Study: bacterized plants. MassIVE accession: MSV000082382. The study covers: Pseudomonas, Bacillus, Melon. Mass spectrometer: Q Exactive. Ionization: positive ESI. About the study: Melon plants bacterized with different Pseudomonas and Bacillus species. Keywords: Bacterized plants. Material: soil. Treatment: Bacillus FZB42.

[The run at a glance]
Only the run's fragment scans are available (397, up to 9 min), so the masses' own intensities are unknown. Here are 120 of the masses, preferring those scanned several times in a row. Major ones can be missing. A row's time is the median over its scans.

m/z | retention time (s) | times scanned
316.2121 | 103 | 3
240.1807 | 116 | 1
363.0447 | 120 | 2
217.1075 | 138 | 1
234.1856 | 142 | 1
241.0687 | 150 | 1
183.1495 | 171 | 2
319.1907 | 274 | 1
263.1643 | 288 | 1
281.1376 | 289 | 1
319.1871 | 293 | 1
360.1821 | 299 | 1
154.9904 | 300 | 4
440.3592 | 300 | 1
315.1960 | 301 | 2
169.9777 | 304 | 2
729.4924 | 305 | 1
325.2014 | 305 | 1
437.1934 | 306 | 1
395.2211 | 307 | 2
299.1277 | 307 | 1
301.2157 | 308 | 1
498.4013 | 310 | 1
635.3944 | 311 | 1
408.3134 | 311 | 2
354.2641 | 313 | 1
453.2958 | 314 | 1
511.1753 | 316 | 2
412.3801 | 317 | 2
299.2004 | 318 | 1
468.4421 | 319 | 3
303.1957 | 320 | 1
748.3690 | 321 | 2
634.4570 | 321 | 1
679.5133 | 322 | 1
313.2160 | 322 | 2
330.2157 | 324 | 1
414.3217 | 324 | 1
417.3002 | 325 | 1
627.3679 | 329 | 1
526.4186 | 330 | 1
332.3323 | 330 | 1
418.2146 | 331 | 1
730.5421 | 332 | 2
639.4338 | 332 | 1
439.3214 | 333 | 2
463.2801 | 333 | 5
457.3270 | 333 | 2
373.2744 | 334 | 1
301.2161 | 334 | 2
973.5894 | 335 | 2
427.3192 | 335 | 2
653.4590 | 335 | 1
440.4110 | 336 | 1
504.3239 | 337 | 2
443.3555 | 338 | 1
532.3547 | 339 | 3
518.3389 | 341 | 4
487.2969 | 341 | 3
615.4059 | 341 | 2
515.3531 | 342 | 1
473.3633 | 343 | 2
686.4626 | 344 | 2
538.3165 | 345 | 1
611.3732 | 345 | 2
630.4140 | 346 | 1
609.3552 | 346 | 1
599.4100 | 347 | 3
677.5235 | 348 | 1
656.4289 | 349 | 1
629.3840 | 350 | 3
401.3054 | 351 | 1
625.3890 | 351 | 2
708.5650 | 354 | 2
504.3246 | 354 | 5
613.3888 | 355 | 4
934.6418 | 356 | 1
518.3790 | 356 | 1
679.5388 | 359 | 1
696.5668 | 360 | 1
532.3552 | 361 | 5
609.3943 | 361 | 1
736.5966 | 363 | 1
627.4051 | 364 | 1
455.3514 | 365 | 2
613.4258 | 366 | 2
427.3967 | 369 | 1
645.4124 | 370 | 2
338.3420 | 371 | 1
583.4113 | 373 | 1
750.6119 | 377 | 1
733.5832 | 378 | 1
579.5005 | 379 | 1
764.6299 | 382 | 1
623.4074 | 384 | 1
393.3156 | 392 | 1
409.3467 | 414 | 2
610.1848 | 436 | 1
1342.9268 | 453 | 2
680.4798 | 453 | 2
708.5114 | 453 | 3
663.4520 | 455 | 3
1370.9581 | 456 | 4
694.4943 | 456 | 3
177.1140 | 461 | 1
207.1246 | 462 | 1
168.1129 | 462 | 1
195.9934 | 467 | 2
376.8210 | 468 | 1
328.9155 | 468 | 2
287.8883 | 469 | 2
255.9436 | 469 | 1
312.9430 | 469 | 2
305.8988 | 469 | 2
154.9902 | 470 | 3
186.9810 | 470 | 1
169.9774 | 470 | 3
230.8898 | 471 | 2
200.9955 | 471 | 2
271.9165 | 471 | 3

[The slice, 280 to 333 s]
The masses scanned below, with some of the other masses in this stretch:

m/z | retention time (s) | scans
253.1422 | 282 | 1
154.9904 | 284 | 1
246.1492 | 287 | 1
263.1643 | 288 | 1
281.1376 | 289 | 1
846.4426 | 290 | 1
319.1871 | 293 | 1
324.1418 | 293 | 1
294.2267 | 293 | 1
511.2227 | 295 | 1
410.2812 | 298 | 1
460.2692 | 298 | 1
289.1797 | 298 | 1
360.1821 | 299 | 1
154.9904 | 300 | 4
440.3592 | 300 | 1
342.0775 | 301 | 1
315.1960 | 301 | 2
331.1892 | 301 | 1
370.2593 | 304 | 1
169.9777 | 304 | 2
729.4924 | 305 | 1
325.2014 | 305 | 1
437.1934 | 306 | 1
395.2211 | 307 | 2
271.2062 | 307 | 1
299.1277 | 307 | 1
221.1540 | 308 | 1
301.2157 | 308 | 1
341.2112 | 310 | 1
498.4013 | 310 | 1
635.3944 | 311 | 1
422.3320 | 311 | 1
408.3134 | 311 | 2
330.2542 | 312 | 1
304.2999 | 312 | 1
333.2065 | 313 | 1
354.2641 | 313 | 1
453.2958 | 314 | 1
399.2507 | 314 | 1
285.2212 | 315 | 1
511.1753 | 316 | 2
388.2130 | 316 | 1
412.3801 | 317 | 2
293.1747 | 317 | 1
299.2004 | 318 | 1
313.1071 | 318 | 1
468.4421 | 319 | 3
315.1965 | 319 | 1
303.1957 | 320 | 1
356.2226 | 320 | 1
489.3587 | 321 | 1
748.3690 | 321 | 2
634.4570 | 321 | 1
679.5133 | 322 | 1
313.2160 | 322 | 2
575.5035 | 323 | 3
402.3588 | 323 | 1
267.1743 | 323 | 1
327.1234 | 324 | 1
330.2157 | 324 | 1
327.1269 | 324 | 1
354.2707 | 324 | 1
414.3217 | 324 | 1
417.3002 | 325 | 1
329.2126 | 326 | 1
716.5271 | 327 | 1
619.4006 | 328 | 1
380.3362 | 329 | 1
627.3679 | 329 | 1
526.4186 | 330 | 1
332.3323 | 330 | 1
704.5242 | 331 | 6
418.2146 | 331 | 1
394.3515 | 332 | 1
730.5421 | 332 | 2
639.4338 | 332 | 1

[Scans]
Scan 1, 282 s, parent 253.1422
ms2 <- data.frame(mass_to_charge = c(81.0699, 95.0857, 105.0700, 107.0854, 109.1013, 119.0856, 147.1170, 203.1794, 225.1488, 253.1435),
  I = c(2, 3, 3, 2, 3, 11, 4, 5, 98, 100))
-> Ion C14H21O4+, likely [M+H]+ of C14H20O4; structure open.
Peaks:
119.0856 C9H11+ (C5H10O4 lost)
147.1170 C11H15+ (C3H6O4 lost)
225.1488 C13H21O3+ (CO lost)
253.1435 C14H21O4+ precursor

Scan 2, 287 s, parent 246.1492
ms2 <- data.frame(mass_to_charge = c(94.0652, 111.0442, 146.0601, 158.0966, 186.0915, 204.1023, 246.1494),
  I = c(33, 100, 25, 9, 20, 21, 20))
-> Ion C15H20NO2+, likely [M+H]+ of C15H19NO2; structure open.
Peaks:
94.0652 C6H8N+ (C9H12O2 lost)
111.0442 C6H7O2+ (C9H13N lost)
146.0601 C9H8NO+ (C6H12O lost)
158.0966 C11H12N+ (C4H8O2 lost)
186.0915 C12H12NO+ (C3H8O lost)
204.1023 C12H14NO2+ (C3H6 lost)
246.1494 C15H20NO2+ precursor

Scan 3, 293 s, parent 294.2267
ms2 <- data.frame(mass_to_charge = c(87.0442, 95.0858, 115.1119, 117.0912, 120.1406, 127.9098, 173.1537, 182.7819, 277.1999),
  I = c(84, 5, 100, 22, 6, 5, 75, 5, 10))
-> Formula candidates: C14H32NO5+ 0.84. Under C14H32NO5+: assigned ions: 277.1999 C14H29O5+, 173.1537 C10H21O2+, 117.0912 C6H13O2+, 115.1119 C7H15O+, 95.0858 C7H11+, 87.0442 C4H7O2+. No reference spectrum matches.

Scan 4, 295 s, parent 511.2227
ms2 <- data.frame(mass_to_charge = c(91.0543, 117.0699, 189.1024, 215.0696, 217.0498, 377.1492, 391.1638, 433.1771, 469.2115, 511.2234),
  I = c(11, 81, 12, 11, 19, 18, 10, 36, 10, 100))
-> Ion formula probably C31H31N2O5+.
Structure candidates for C31H30N2O5 [M+H]+, most likely first:
Chrysosporazine J, COc1c2c(cc3c1C(c1ccccc1)C1C(=O)N4CC(Cc5ccccc5)N(C(C)=O)CC4C31)OCO2 34%
Chrysosporazine L, COc1cc(C2C(=Cc3ccccc3)C(=O)N3CC(Cc4ccccc4)N(C(C)=O)CC23)cc2c1OCO2 4%
not listed 62%
Peaks:
91.0543 C7H7+
117.0699 C9H9+
189.1024 C11H13N2O+
215.0696 C13H11O3+
217.0498 C12H9O4+
377.1492 C22H21N2O4+ (C9H10O lost)
391.1638 C23H23N2O4+ (C8H8O lost)
433.1771 C25H25N2O5+ (C6H6 lost)
469.2115 C29H29N2O4+ (C2H2O lost)
511.2234 C31H31N2O5+ precursor

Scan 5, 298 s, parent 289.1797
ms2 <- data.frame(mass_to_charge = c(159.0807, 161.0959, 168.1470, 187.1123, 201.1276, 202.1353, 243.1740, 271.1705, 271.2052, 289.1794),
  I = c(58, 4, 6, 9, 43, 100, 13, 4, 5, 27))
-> Ion formula probably C18H25O3+.
Peaks:
159.0807 C11H11O+ (C7H14O2 lost)
161.0959 C11H13O+ (C7H12O2 lost)
187.1123 C13H15O+ (C5H10O2 lost)
201.1276 C14H17O+ (C4H8O2 lost)
243.1740 C17H23O+ (CH2O2 lost)
271.1705 C18H23O2+ (H2O lost)
289.1794 C18H25O3+ precursor

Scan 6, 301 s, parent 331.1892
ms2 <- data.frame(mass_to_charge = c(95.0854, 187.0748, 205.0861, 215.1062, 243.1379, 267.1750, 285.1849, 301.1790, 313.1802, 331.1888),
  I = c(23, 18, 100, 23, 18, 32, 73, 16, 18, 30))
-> The ion is C20H27O4+.
Peaks:
95.0854 C7H11+
187.0748 C12H11O2+ (C8H16O2 lost)
205.0861 C12H13O3+ (C8H14O lost)
215.1062 C14H15O2+ (C6H12O2 lost)
243.1379 C16H19O2+ (C4H8O2 lost)
267.1750 C19H23O+ (CH2O2 + H2O lost)
285.1849 C19H25O2+ (CH2O2 lost)
301.1790 C19H25O3+ (CH2O lost)
313.1802 C20H25O3+ (H2O lost)
331.1888 C20H27O4+ precursor

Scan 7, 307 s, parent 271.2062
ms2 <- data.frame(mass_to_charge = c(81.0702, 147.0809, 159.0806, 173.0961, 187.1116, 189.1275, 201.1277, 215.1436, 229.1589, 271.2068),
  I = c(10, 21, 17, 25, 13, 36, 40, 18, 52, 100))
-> The ion is C19H27O+. Class: Prenol lipids.
Structure candidates for C19H26O [M+H]+, most likely first:
C=C1CCCC2(C)c3ccc(C(C)C)c(O)c3CCC12 7%
C=C1CCCC2(C)c3cc(O)c(C(C)C)cc3CCC12 (in silico) 3%
not listed 90%
Peaks:
81.0702 C6H9+ (C13H18O lost)
147.0809 C10H11O+ (C9H16 lost)
159.0806 C11H11O+ (C8H16 lost)
173.0961 C12H13O+ (C7H14 lost)
187.1116 C13H15O+ (C6H12 lost)
189.1275 C13H17O+ (C6H10 lost)
201.1277 C14H17O+ (C5H10 lost)
215.1436 C15H19O+ (C4H8 lost)
229.1589 C16H21O+ (C3H6 lost)
271.2068 C19H27O+ precursor

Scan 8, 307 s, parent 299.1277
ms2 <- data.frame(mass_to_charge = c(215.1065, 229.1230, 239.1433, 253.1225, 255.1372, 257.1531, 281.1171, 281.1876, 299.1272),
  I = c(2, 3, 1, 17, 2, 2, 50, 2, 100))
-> Ion C18H19O4+, likely [M+H]+ of C18H18O4; structure open.
Structure candidates for C18H18O4 [M+H]+, most likely first:
Cc1ccc2c(c1O)C(=O)CC1C3=C(CCC21C)C(=O)OC3 9%
CC1=COC2c3ccc4c(c3C(=O)C(=O)C12)CCCC4(C)O 7%
Cc1c2c(cc3c1C(C)(C)C(=O)O3)C=C(C(C)C)C(=O)C2=O 3%
not listed 81%
Peaks:
215.1065 C14H15O2+ (C4H4O2 lost)
229.1230 C15H17O2+ (C3H2O2 lost)
253.1225 C17H17O2+ (CH2O2 lost)
281.1171 C18H17O3+ (H2O lost)
299.1272 C18H19O4+ precursor

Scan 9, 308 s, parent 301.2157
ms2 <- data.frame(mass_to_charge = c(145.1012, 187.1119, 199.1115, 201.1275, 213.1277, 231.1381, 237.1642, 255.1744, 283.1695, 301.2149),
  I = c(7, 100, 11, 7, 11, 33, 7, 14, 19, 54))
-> Ion C20H29O2+, likely [M+H]+ of C20H28O2; structure open.
Peaks:
145.1012 C11H13+ (C9H16O2 lost)
187.1119 C13H15O+ (C7H14O lost)
199.1115 C14H15O+ (C6H14O lost)
201.1275 C14H17O+ (C6H12O lost)
213.1277 C15H17O+ (C5H12O lost)
231.1381 C15H19O2+ (C5H10 lost)
237.1642 C18H21+
255.1744 C18H23O+ (C2H6O lost)
301.2149 C20H29O2+ precursor

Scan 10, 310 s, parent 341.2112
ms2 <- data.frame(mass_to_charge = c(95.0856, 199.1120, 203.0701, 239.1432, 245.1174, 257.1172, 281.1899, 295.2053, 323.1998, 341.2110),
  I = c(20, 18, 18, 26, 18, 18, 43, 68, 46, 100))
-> The ion is C22H29O3+.
Peaks:
95.0856 C7H11+
199.1120 C14H15O+ (C8H14O2 lost)
203.0701 C12H11O3+ (C10H18 lost)
239.1432 C17H19O+ (C5H10O2 lost)
245.1174 C15H17O3+ (C7H12 lost)
257.1172 C16H17O3+ (C6H12 lost)
281.1899 C20H25O+ (C2H4O2 lost)
295.2053 C21H27O+ (CH2O2 lost)
323.1998 C22H27O2+ (H2O lost)
341.2110 C22H29O3+ precursor

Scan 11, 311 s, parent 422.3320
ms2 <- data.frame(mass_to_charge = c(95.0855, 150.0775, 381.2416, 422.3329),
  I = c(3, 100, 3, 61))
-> The ion is C26H40N5+.
Structure candidates for C26H40N5 [M]+, most likely first:
agelasine D, C=C1CCC2C(C)(C)CCCC2(C)C1CCC(C)=CCn1c[n+](C)c2ncnc(N)c21 4%
CC(=CCn1c[n+](C)c2ncnc(N)c21)CCC1(C)C(C)CCC2(C)C(C)C=CCC21 3%
CC(=CCn1c[n+](C)c2c(N)ncnc21)CCC1(C)C(C)CCC2(C)C(C)=CCCC21 3%
not listed 90%
Peaks:
150.0775 C6H8N5+
422.3329 C26H40N5+ precursor

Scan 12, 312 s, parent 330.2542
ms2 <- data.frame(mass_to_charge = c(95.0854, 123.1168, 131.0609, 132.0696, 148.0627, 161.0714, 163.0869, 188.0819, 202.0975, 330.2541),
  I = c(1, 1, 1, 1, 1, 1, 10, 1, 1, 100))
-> Formula candidates: C20H32N3O+ 0.64. If right, neutral C20H31N3O, [M+H]+. Under C20H32N3O+: assigned product ions: 202.0975 C11H12N3O+, 188.0819 C10H10N3O+, 163.0869 C9H11N2O+, 161.0714 C9H9N2O+, 131.0609 C8H7N2+, 123.1168 C9H15+, 95.0854 C7H11+. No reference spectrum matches.

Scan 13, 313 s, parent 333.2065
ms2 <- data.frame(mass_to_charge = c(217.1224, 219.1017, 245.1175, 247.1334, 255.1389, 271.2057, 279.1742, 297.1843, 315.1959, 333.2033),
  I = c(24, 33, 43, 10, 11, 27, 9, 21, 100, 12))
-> The ion is C20H29O4+.
Peaks:
217.1224 C14H17O2+ (C6H12O2 lost)
219.1017 C13H15O3+ (C7H14O lost)
245.1175 C15H17O3+ (C5H12O lost)
247.1334 C15H19O3+ (C5H10O lost)
255.1389 C17H19O2+
271.2057 C19H27O+ (CH2O3 lost)
279.1742 C20H23O+ (3 H2O lost)
297.1843 C20H25O2+ (2 H2O lost)
315.1959 C20H27O3+ (H2O lost)
333.2033 C20H29O4+ precursor

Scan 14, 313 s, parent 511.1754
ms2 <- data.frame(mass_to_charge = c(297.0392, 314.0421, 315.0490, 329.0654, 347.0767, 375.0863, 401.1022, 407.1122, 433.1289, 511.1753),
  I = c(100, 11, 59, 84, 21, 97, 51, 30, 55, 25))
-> Ion C31H27O7+, likely [M+H]+ of C31H26O7; structure open.
Peaks:
297.0392 C16H9O6+
315.0490 C16H11O7+ (C15H16 lost)
329.0654 C17H13O7+ (C14H14 lost)
375.0863 C22H15O6+ (C9H12O lost)
401.1022 C24H17O6+ (C7H10O lost)
407.1122 C23H19O7+ (C8H8 lost)
433.1289 C25H21O7+ (C6H6 lost)
511.1753 C31H27O7+ precursor

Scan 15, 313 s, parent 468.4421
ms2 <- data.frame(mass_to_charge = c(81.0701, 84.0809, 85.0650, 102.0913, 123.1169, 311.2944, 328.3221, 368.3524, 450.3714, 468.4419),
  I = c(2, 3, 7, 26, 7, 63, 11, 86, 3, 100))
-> [M+H]+ of C29H57NO3; probably CCCCCCCCCCCCCCCCCC(=O)OCCN1C(C)(C)CC(O)CC1(C)C or a near isomer.
Peaks:
85.0650 C5H9O+
102.0913 C5H12NO+
123.1169 C9H15+
311.2944 C20H39O2+ (C9H19NO lost)
328.3221 C20H42NO2+ (C9H16O lost)
368.3524 C23H46NO2+ (C6H12O lost)
468.4419 C29H58NO3+ precursor

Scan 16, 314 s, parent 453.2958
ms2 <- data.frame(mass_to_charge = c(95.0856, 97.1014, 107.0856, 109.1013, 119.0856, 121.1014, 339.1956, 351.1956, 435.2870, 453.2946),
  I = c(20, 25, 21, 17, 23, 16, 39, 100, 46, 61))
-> Ion formula probably C29H41O4+. This ion alone may not settle the call.
Peaks:
95.0856 C7H11+
97.1014 C7H13+
107.0856 C8H11+
109.1013 C8H13+
119.0856 C9H11+
121.1014 C9H13+
339.1956 C22H27O3+ (C7H14O lost)
351.1956 C23H27O3+ (C6H14O lost)
435.2870 C29H39O3+ (H2O lost)

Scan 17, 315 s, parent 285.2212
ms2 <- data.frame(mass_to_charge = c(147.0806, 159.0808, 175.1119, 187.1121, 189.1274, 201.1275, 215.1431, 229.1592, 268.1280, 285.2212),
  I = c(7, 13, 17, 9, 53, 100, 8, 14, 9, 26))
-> The ion is C20H29O+. Class: Prenol lipids.
Peaks:
147.0806 C10H11O+ (C10H18 lost)
159.0808 C11H11O+ (C9H18 lost)
175.1119 C12H15O+ (C8H14 lost)
187.1121 C13H15O+ (C7H14 lost)
189.1274 C13H17O+ (C7H12 lost)
201.1275 C14H17O+ (C6H12 lost)
215.1431 C15H19O+ (C5H10 lost)
229.1592 C16H21O+ (C4H8 lost)
285.2212 C20H29O+ precursor

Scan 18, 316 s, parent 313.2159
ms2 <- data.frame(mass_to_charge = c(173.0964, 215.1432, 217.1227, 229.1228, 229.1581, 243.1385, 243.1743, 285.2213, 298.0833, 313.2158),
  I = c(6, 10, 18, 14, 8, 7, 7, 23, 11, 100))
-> Ion C21H29O2+, likely [M+H]+ of C21H28O2; structure open.
Peaks:
173.0964 C12H13O+ (C9H16O lost)
215.1432 C15H19O+ (C6H10O lost)
217.1227 C14H17O2+ (C7H12 lost)
229.1228 C15H17O2+ (C6H12 lost)
229.1581 C16H21O+ (C5H8O lost)
243.1385 C16H19O2+ (C5H10 lost)
243.1743 C17H23O+ (C4H6O lost)
285.2213 C20H29O+ (CO lost)
313.2158 C21H29O2+ precursor

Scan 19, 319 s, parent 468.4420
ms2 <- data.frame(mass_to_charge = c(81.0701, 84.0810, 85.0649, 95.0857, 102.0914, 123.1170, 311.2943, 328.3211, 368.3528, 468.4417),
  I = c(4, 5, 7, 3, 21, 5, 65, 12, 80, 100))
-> [M+H]+ of C29H57NO3; probably CCCCCCCCCCCCCCCCCC(=O)OCCN1C(C)(C)CC(O)CC1(C)C or a near isomer.
Peaks:
81.0701 C6H9+
84.0810 C5H10N+
85.0649 C5H9O+
102.0914 C5H12NO+
123.1170 C9H15+
311.2943 C20H39O2+ (C9H19NO lost)
328.3211 C20H42NO2+ (C9H16O lost)
368.3528 C23H46NO2+ (C6H12O lost)
468.4417 C29H58NO3+ precursor

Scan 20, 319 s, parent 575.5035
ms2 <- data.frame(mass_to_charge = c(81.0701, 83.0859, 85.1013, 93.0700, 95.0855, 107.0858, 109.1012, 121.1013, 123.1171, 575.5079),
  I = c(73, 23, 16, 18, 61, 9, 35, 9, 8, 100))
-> Ion C37H67O4+, likely [M+H-H2O]+ of C37H68O5; structure open. Class: Glycerolipids.
Peaks:
81.0701 C6H9+
83.0859 C6H11+
85.1013 C6H13+
93.0700 C7H9+
95.0855 C7H11+
107.0858 C8H11+
109.1012 C8H13+
121.1013 C9H13+
123.1171 C9H15+
575.5079 C37H67O4+ precursor

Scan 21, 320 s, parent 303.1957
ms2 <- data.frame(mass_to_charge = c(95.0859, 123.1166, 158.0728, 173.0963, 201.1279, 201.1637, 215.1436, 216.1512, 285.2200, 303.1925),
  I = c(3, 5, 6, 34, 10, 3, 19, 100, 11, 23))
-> [M+H]+ of C19H26O3; a weak lead is CCCC(C1=Cc2ccc(OC)cc2CC1)C(C)(C)C(=O)O or something close to it.
Structure candidates for C19H26O3 [M+H]+, most likely first:
CCCC(C1=Cc2ccc(OC)cc2CC1)C(C)(C)C(=O)O 40%
not listed 60%
Peaks:
123.1166 C9H15+ (C10H12O3 lost)
173.0963 C12H13O+ (C7H14O2 lost)
201.1279 C14H17O+ (C5H10O2 lost)
215.1436 C15H19O+ (C4H8O2 lost)
303.1925 C19H27O3+ precursor

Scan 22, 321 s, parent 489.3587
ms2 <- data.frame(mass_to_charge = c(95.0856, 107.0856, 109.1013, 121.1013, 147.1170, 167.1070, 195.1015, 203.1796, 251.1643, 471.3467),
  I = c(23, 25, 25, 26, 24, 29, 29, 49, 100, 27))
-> The ion is C30H49O5+.
Peaks:
95.0856 C7H11+
107.0856 C8H11+
109.1013 C8H13+
121.1013 C9H13+
147.1170 C11H15+
167.1070 C10H15O2+
195.1015 C11H15O3+
203.1796 C15H23+
251.1643 C15H23O3+
471.3467 C30H47O4+ (H2O lost)

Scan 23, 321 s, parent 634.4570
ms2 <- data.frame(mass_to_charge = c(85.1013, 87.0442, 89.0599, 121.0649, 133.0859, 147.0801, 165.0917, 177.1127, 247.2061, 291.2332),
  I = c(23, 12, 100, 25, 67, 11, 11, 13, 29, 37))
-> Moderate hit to Nonoxynol-9, CCCCCCCCCc1ccc(OCCOCCOCCOCCOCCOCCOCCOCCOCCO)cc1; C33H60O10 as [M+NH4]+. The formula is firmer than the structure. (Benzenoids / Phenol ethers).
Peaks:
85.1013 C6H13+
87.0442 C4H7O2+
89.0599 C4H9O2+
121.0649 C8H9O+
133.0859 C6H13O3+
147.0801 C10H11O+
165.0917 C10H13O2+
177.1127 C8H17O4+
247.2061 C17H27O+
291.2332 C19H31O2+

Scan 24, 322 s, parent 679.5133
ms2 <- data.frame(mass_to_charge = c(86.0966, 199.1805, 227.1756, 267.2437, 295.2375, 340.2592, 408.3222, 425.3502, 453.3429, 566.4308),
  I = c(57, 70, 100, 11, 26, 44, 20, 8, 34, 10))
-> Ion C36H67N6O6+, likely [M+H]+ of C36H66N6O6; structure open.
Peaks:
86.0966 C5H12N+
199.1805 C11H23N2O+
227.1756 C12H23N2O2+
267.2437 C16H31N2O+

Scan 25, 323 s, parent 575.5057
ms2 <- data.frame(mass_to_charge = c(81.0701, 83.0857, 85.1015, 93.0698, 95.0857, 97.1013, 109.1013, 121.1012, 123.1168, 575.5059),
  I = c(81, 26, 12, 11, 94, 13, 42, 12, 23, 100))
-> Ion C37H67O4+, likely [M+H-H2O]+ of C37H68O5; structure open. Class: Glycerolipids.
Peaks:
81.0701 C6H9+
83.0857 C6H11+
85.1015 C6H13+
93.0698 C7H9+
95.0857 C7H11+
97.1013 C7H13+
109.1013 C8H13+
121.1012 C9H13+
123.1168 C9H15+
575.5059 C37H67O4+ precursor

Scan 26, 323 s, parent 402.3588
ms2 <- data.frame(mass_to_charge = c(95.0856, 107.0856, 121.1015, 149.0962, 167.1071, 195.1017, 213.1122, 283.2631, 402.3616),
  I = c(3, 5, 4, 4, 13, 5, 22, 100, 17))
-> [M]+ of C23H48NO4; a weak lead is 2-hexadecanoyloxyethyl-bis(2-hydroxyethyl)-methylazanium, CCCCCCCCCCCCCCCC(=O)OCC[N+](C)(CCO)CCO or something close to it. This scan alone may not settle the call.
Peaks:
107.0856 C8H11+
149.0962 C10H13O+
167.1071 C10H15O2+
283.2631 C18H35O2+ (C5H13NO2 lost)
402.3616 C23H48NO4+ precursor

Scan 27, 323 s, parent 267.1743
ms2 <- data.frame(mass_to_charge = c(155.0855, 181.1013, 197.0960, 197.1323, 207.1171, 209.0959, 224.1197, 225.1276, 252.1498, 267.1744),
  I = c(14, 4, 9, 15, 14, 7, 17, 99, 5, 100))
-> The ion is C19H23O+.
Peaks:
155.0855 C12H11+ (C7H12O lost)
181.1013 C14H13+ (C5H10O lost)
197.0960 C14H13O+ (C5H10 lost)
197.1323 C15H17+ (C4H6O lost)
207.1171 C16H15+ (C3H8O lost)
209.0959 C15H13O+ (C4H10 lost)
225.1276 C16H17O+ (C3H6 lost)
267.1744 C19H23O+ precursor

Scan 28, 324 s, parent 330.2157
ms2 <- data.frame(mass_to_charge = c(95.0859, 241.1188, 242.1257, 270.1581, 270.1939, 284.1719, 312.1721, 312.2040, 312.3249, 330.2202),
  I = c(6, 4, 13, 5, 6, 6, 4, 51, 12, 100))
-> Ion formula probably C21H29O3+. What was isolated is the M+1 isotope of that ion.

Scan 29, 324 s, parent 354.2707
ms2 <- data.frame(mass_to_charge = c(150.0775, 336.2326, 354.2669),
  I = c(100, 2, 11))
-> Ion formula probably C21H37O4+. What was isolated is the M+1 isotope of that ion.

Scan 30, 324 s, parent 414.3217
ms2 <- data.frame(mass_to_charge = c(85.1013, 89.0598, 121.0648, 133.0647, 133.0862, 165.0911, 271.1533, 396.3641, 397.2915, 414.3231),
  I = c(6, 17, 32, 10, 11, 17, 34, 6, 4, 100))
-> The ion is C23H44NO5+.
Peaks:
85.1013 C6H13+
121.0648 C8H9O+
133.0647 C9H9O+
165.0911 C10H13O2+
271.1533 C14H23O5+ (C9H21N lost)
397.2915 C23H41O5+ (NH3 lost)
414.3231 C23H44NO5+ precursor

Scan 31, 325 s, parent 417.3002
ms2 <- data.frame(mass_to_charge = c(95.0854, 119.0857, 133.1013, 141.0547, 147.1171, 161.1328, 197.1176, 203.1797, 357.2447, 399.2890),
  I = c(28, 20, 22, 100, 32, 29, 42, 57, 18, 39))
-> The ion is C26H41O4+.
Peaks:
95.0854 C7H11+
119.0857 C9H11+
133.1013 C10H13+
141.0547 C7H9O3+
147.1171 C11H15+
161.1328 C12H17+
197.1176 C11H17O3+
203.1797 C15H23+
357.2447 C23H33O3+ (C3H8O lost)
399.2890 C26H39O3+ (H2O lost)

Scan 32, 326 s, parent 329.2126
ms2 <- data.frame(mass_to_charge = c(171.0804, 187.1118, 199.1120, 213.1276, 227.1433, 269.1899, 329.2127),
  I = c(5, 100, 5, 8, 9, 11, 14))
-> Ion C21H29O3+, likely [M+H]+ of C21H28O3; structure open. Class: Prenol lipids.
Structure candidates for C21H28O3 [M+H]+, most likely first:
methyl 7-oxodehydroabietate, COC(=O)C1(C)CCCC2(C)c3ccc(C(C)C)cc3C(=O)CC12 49%
COC(=O)C1(C)CCCC2(C)c3cc(O)c(C(C)C)cc3C=CC12 14%
C=C(C)c1cc(O)cc2c1CCC1C(C)(C(=O)OC)CCCC21C 6%
not listed 31%
Peaks:
171.0804 C12H11O+ (C9H18O2 lost)
187.1118 C13H15O+ (C8H14O2 lost)
199.1120 C14H15O+ (C7H14O2 lost)
213.1276 C15H17O+ (C6H12O2 lost)
227.1433 C16H19O+ (C5H10O2 lost)
269.1899 C19H25O+ (C2H4O2 lost)
329.2127 C21H29O3+ precursor

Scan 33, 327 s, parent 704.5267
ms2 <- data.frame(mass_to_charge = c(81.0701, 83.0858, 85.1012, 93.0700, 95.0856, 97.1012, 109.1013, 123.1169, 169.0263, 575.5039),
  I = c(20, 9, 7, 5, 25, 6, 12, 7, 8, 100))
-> [M+NH4]+ of C38H71O8P; a weak lead is CCCCCC=CCC=CCCCCCCCC(=O)OC(COC(=O)CCCCCCCCCCCCCCC)COP(=O)(O)OC or something close to it. Class: Glycerophospholipids.
Peaks:
81.0701 C6H9+
83.0858 C6H11+
85.1012 C6H13+
93.0700 C7H9+
95.0856 C7H11+
97.1012 C7H13+
109.1013 C8H13+
123.1169 C9H15+
169.0263 C4H10O5P+
575.5039 C37H67O4+

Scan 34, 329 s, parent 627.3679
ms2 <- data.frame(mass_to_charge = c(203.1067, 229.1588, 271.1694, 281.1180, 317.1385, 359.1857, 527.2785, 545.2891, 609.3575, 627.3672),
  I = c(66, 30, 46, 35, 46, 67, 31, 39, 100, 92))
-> Ion formula probably C40H51O6+.
Peaks:
203.1067 C13H15O2+
229.1588 C16H21O+
271.1694 C18H23O2+
281.1180 C18H17O3+
317.1385 C18H21O5+
359.1857 C21H27O5+
527.2785 C34H39O5+ (C6H12O lost)
545.2891 C34H41O6+ (C6H10 lost)
609.3575 C40H49O5+ (H2O lost)
627.3672 C40H51O6+ precursor

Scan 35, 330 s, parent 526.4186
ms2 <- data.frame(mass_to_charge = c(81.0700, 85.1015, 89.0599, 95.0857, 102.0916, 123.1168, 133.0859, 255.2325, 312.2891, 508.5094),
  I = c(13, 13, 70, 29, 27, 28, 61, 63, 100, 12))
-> Low-mass fragments fit 89.0599 C4H9O2+, 85.1015 C6H13+. Formula: undetermined. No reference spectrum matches.

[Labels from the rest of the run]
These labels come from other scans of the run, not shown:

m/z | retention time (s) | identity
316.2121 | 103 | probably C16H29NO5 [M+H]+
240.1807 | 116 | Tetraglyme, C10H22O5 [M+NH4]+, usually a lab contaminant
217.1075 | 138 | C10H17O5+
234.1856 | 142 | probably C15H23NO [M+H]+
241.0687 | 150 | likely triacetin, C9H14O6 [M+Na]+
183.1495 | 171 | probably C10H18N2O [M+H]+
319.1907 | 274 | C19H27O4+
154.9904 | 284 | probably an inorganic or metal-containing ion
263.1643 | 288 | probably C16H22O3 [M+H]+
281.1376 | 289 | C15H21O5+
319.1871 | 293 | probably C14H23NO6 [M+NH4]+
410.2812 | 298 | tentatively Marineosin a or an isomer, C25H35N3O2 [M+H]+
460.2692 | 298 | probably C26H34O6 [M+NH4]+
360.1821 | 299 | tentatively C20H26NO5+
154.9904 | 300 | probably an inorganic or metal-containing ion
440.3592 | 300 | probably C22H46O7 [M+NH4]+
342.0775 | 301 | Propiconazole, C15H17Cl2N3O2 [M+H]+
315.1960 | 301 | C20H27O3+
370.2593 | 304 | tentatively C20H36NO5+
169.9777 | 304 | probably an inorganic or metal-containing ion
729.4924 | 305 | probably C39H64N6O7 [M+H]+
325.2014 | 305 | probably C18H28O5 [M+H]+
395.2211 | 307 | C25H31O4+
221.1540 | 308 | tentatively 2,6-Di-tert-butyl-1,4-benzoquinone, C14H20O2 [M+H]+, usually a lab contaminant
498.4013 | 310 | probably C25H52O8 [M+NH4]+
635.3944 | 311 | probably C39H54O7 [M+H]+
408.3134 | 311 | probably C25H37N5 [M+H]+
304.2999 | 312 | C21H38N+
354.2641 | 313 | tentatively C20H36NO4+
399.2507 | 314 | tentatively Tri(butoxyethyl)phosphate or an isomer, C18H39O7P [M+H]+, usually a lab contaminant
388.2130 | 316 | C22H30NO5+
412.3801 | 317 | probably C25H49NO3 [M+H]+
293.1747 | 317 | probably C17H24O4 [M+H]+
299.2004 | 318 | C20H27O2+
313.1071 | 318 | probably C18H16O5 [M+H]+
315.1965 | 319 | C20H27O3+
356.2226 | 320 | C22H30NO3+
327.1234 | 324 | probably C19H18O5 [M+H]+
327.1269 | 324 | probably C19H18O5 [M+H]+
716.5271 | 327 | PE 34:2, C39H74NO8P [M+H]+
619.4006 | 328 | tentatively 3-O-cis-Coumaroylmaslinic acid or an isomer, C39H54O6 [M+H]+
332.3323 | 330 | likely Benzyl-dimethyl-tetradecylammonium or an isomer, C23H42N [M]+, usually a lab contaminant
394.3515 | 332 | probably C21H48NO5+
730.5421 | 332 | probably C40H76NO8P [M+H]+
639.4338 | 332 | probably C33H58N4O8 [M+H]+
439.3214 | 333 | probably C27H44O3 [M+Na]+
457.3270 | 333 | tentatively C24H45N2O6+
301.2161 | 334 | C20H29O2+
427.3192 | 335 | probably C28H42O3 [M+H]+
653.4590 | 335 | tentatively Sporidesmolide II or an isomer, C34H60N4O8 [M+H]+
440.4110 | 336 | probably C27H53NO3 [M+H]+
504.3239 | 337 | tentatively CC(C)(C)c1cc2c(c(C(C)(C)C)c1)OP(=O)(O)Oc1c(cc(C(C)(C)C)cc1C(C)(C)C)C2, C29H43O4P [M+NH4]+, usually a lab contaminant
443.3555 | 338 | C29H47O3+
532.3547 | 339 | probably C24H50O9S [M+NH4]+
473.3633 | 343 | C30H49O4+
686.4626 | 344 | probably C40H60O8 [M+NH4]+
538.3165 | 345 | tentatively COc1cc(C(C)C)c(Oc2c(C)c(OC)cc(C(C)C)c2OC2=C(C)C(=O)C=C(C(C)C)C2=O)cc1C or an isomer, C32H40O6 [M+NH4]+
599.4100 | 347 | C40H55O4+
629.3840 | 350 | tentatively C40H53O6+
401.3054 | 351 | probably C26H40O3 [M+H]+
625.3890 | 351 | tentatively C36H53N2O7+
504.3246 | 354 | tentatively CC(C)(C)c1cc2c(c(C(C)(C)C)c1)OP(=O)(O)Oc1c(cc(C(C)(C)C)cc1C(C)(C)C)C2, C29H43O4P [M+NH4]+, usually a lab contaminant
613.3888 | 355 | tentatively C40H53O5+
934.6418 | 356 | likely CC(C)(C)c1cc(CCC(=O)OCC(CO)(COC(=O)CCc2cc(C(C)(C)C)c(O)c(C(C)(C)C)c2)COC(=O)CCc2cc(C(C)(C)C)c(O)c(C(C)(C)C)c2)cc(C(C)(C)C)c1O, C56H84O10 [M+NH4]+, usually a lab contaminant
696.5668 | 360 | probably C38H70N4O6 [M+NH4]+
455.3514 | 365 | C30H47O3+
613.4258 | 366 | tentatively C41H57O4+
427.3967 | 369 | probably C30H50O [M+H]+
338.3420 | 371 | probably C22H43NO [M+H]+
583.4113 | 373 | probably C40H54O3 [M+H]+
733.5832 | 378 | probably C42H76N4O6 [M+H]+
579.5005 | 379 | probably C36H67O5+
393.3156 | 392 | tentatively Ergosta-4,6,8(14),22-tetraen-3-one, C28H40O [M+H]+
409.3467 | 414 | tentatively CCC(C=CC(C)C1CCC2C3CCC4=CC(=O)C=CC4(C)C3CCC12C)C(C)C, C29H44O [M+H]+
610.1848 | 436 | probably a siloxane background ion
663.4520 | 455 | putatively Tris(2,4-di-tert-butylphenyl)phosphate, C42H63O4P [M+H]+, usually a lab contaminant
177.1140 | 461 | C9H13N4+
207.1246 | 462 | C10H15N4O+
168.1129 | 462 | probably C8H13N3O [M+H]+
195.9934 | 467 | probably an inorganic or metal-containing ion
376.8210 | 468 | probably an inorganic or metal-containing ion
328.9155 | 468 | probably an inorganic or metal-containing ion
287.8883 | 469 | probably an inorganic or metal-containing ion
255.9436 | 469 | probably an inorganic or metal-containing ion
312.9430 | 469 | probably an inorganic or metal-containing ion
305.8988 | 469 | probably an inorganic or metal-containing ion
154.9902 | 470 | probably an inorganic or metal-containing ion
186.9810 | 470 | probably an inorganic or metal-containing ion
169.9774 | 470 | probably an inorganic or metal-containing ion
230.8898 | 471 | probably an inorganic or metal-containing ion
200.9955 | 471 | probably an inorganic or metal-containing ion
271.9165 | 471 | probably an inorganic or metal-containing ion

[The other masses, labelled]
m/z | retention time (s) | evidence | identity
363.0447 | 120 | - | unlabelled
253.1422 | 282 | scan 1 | probably C14H20O4 [M+H]+
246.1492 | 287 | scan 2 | probably C15H19NO2 [M+H]+
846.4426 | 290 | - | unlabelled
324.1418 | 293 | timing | probably [M+Na]+ of the molecule that gives 319.1871 (C14H23NO6)
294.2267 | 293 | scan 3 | unlabelled
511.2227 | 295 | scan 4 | tentatively C31H31N2O5+
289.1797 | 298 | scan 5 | tentatively C18H25O3+
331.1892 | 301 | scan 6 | C20H27O4+
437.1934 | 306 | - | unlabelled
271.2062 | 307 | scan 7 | C19H27O+
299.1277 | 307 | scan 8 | probably C18H18O4 [M+H]+
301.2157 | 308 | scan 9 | probably C20H28O2 [M+H]+
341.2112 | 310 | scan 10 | C22H29O3+
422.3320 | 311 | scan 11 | C26H40N5+
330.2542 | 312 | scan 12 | unlabelled
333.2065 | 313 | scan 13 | C20H29O4+
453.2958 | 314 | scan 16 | tentatively C29H41O4+
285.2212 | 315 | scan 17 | C20H29O+
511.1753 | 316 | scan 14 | probably C31H26O7 [M+H]+
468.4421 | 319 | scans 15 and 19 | likely CCCCCCCCCCCCCCCCCC(=O)OCCN1C(C)(C)CC(O)CC1(C)C or an isomer, C29H57NO3 [M+H]+, usually a lab contaminant
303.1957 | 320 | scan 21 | tentatively CCCC(C1=Cc2ccc(OC)cc2CC1)C(C)(C)C(=O)O or an isomer, C19H26O3 [M+H]+
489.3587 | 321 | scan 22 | C30H49O5+
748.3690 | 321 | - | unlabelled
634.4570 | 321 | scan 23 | tentatively Nonoxynol-9 or an isomer, C33H60O10 [M+NH4]+, usually a lab contaminant
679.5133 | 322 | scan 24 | probably C36H66N6O6 [M+H]+
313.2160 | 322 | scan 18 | probably C21H28O2 [M+H]+
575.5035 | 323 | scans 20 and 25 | probably C37H68O5 [M+H-H2O]+
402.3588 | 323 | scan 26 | tentatively 2-hexadecanoyloxyethyl-bis(2-hydroxyethyl)-methylazanium or an isomer, C23H48NO4 [M]+, usually a lab contaminant
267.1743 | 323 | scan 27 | C19H23O+
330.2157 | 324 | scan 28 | perhaps an isotope peak of C21H29O3+
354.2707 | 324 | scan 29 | perhaps an isotope peak of C21H37O4+
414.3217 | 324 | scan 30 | C23H44NO5+
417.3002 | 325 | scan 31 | C26H41O4+
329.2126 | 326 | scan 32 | probably C21H28O3 [M+H]+
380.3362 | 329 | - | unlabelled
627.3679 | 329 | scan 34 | tentatively C40H51O6+
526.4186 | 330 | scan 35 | unlabelled
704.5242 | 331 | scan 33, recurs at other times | tentatively CCCCCC=CCC=CCCCCCCCC(=O)OC(COC(=O)CCCCCCCCCCCCCCC)COP(=O)(O)OC or an isomer, C38H71O8P [M+NH4]+ (perhaps background, or a peak's tail)
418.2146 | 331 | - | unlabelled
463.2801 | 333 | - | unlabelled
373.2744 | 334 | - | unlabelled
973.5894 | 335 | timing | probably [2M+H]+ of the molecule that gives 504.3239 (C29H43O4P), usually a lab contaminant
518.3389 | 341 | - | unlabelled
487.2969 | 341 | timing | probably [M+H]+ of the molecule that gives 504.3239 (C29H43O4P), usually a lab contaminant
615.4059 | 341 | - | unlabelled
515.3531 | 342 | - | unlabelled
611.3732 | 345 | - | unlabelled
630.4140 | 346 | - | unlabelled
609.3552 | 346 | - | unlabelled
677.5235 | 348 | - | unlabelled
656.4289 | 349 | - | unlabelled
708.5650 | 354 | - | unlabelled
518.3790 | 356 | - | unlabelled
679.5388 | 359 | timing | probably [M+H]+ of the molecule that gives 696.5668 (C38H70N4O6)
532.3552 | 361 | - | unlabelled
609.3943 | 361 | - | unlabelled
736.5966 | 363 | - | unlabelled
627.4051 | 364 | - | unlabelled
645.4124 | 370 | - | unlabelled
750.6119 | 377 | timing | probably [M+NH4]+ of the molecule that gives 733.5832 (C42H76N4O6)
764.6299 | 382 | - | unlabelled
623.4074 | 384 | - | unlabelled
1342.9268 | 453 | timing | probably [2M+NH4]+ of the molecule that gives 663.4520 (putatively Tris(2,4-di-tert-butylphenyl)phosphate), usually a lab contaminant
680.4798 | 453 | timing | probably [M+NH4]+ of the molecule that gives 663.4520 (putatively Tris(2,4-di-tert-butylphenyl)phosphate), usually a lab contaminant
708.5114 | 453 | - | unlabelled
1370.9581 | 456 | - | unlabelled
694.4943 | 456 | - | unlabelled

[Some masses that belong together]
- At 293 s, 2 masses probably come from one molecule, C14H23NO6: 319.1871 [M+NH4]+ and 324.1418 [M+Na]+.
- At 337 s, 3 masses probably come from one molecule, tentatively CC(C)(C)c1cc2c(c(C(C)(C)C)c1)OP(=O)(O)Oc1c(cc(C(C)(C)C)cc1C(C)(C)C)C2 (C29H43O4P), usually a lab contaminant: 504.3239 [M+NH4]+, 487.2969 [M+H]+ and 973.5894 [2M+H]+.
- At 360 s, 2 masses probably come from one molecule, C38H70N4O6: 696.5668 [M+NH4]+ and 679.5388 [M+H]+.
- At 378 s, 2 masses probably come from one molecule, C42H76N4O6: 733.5832 [M+H]+ and 750.6119 [M+NH4]+.
- At 455 s, 3 masses probably come from one molecule, putatively Tris(2,4-di-tert-butylphenyl)phosphate (C42H63O4P), usually a lab contaminant: 663.4520 [M+H]+, 680.4798 [M+NH4]+ and 1342.9268 [2M+NH4]+.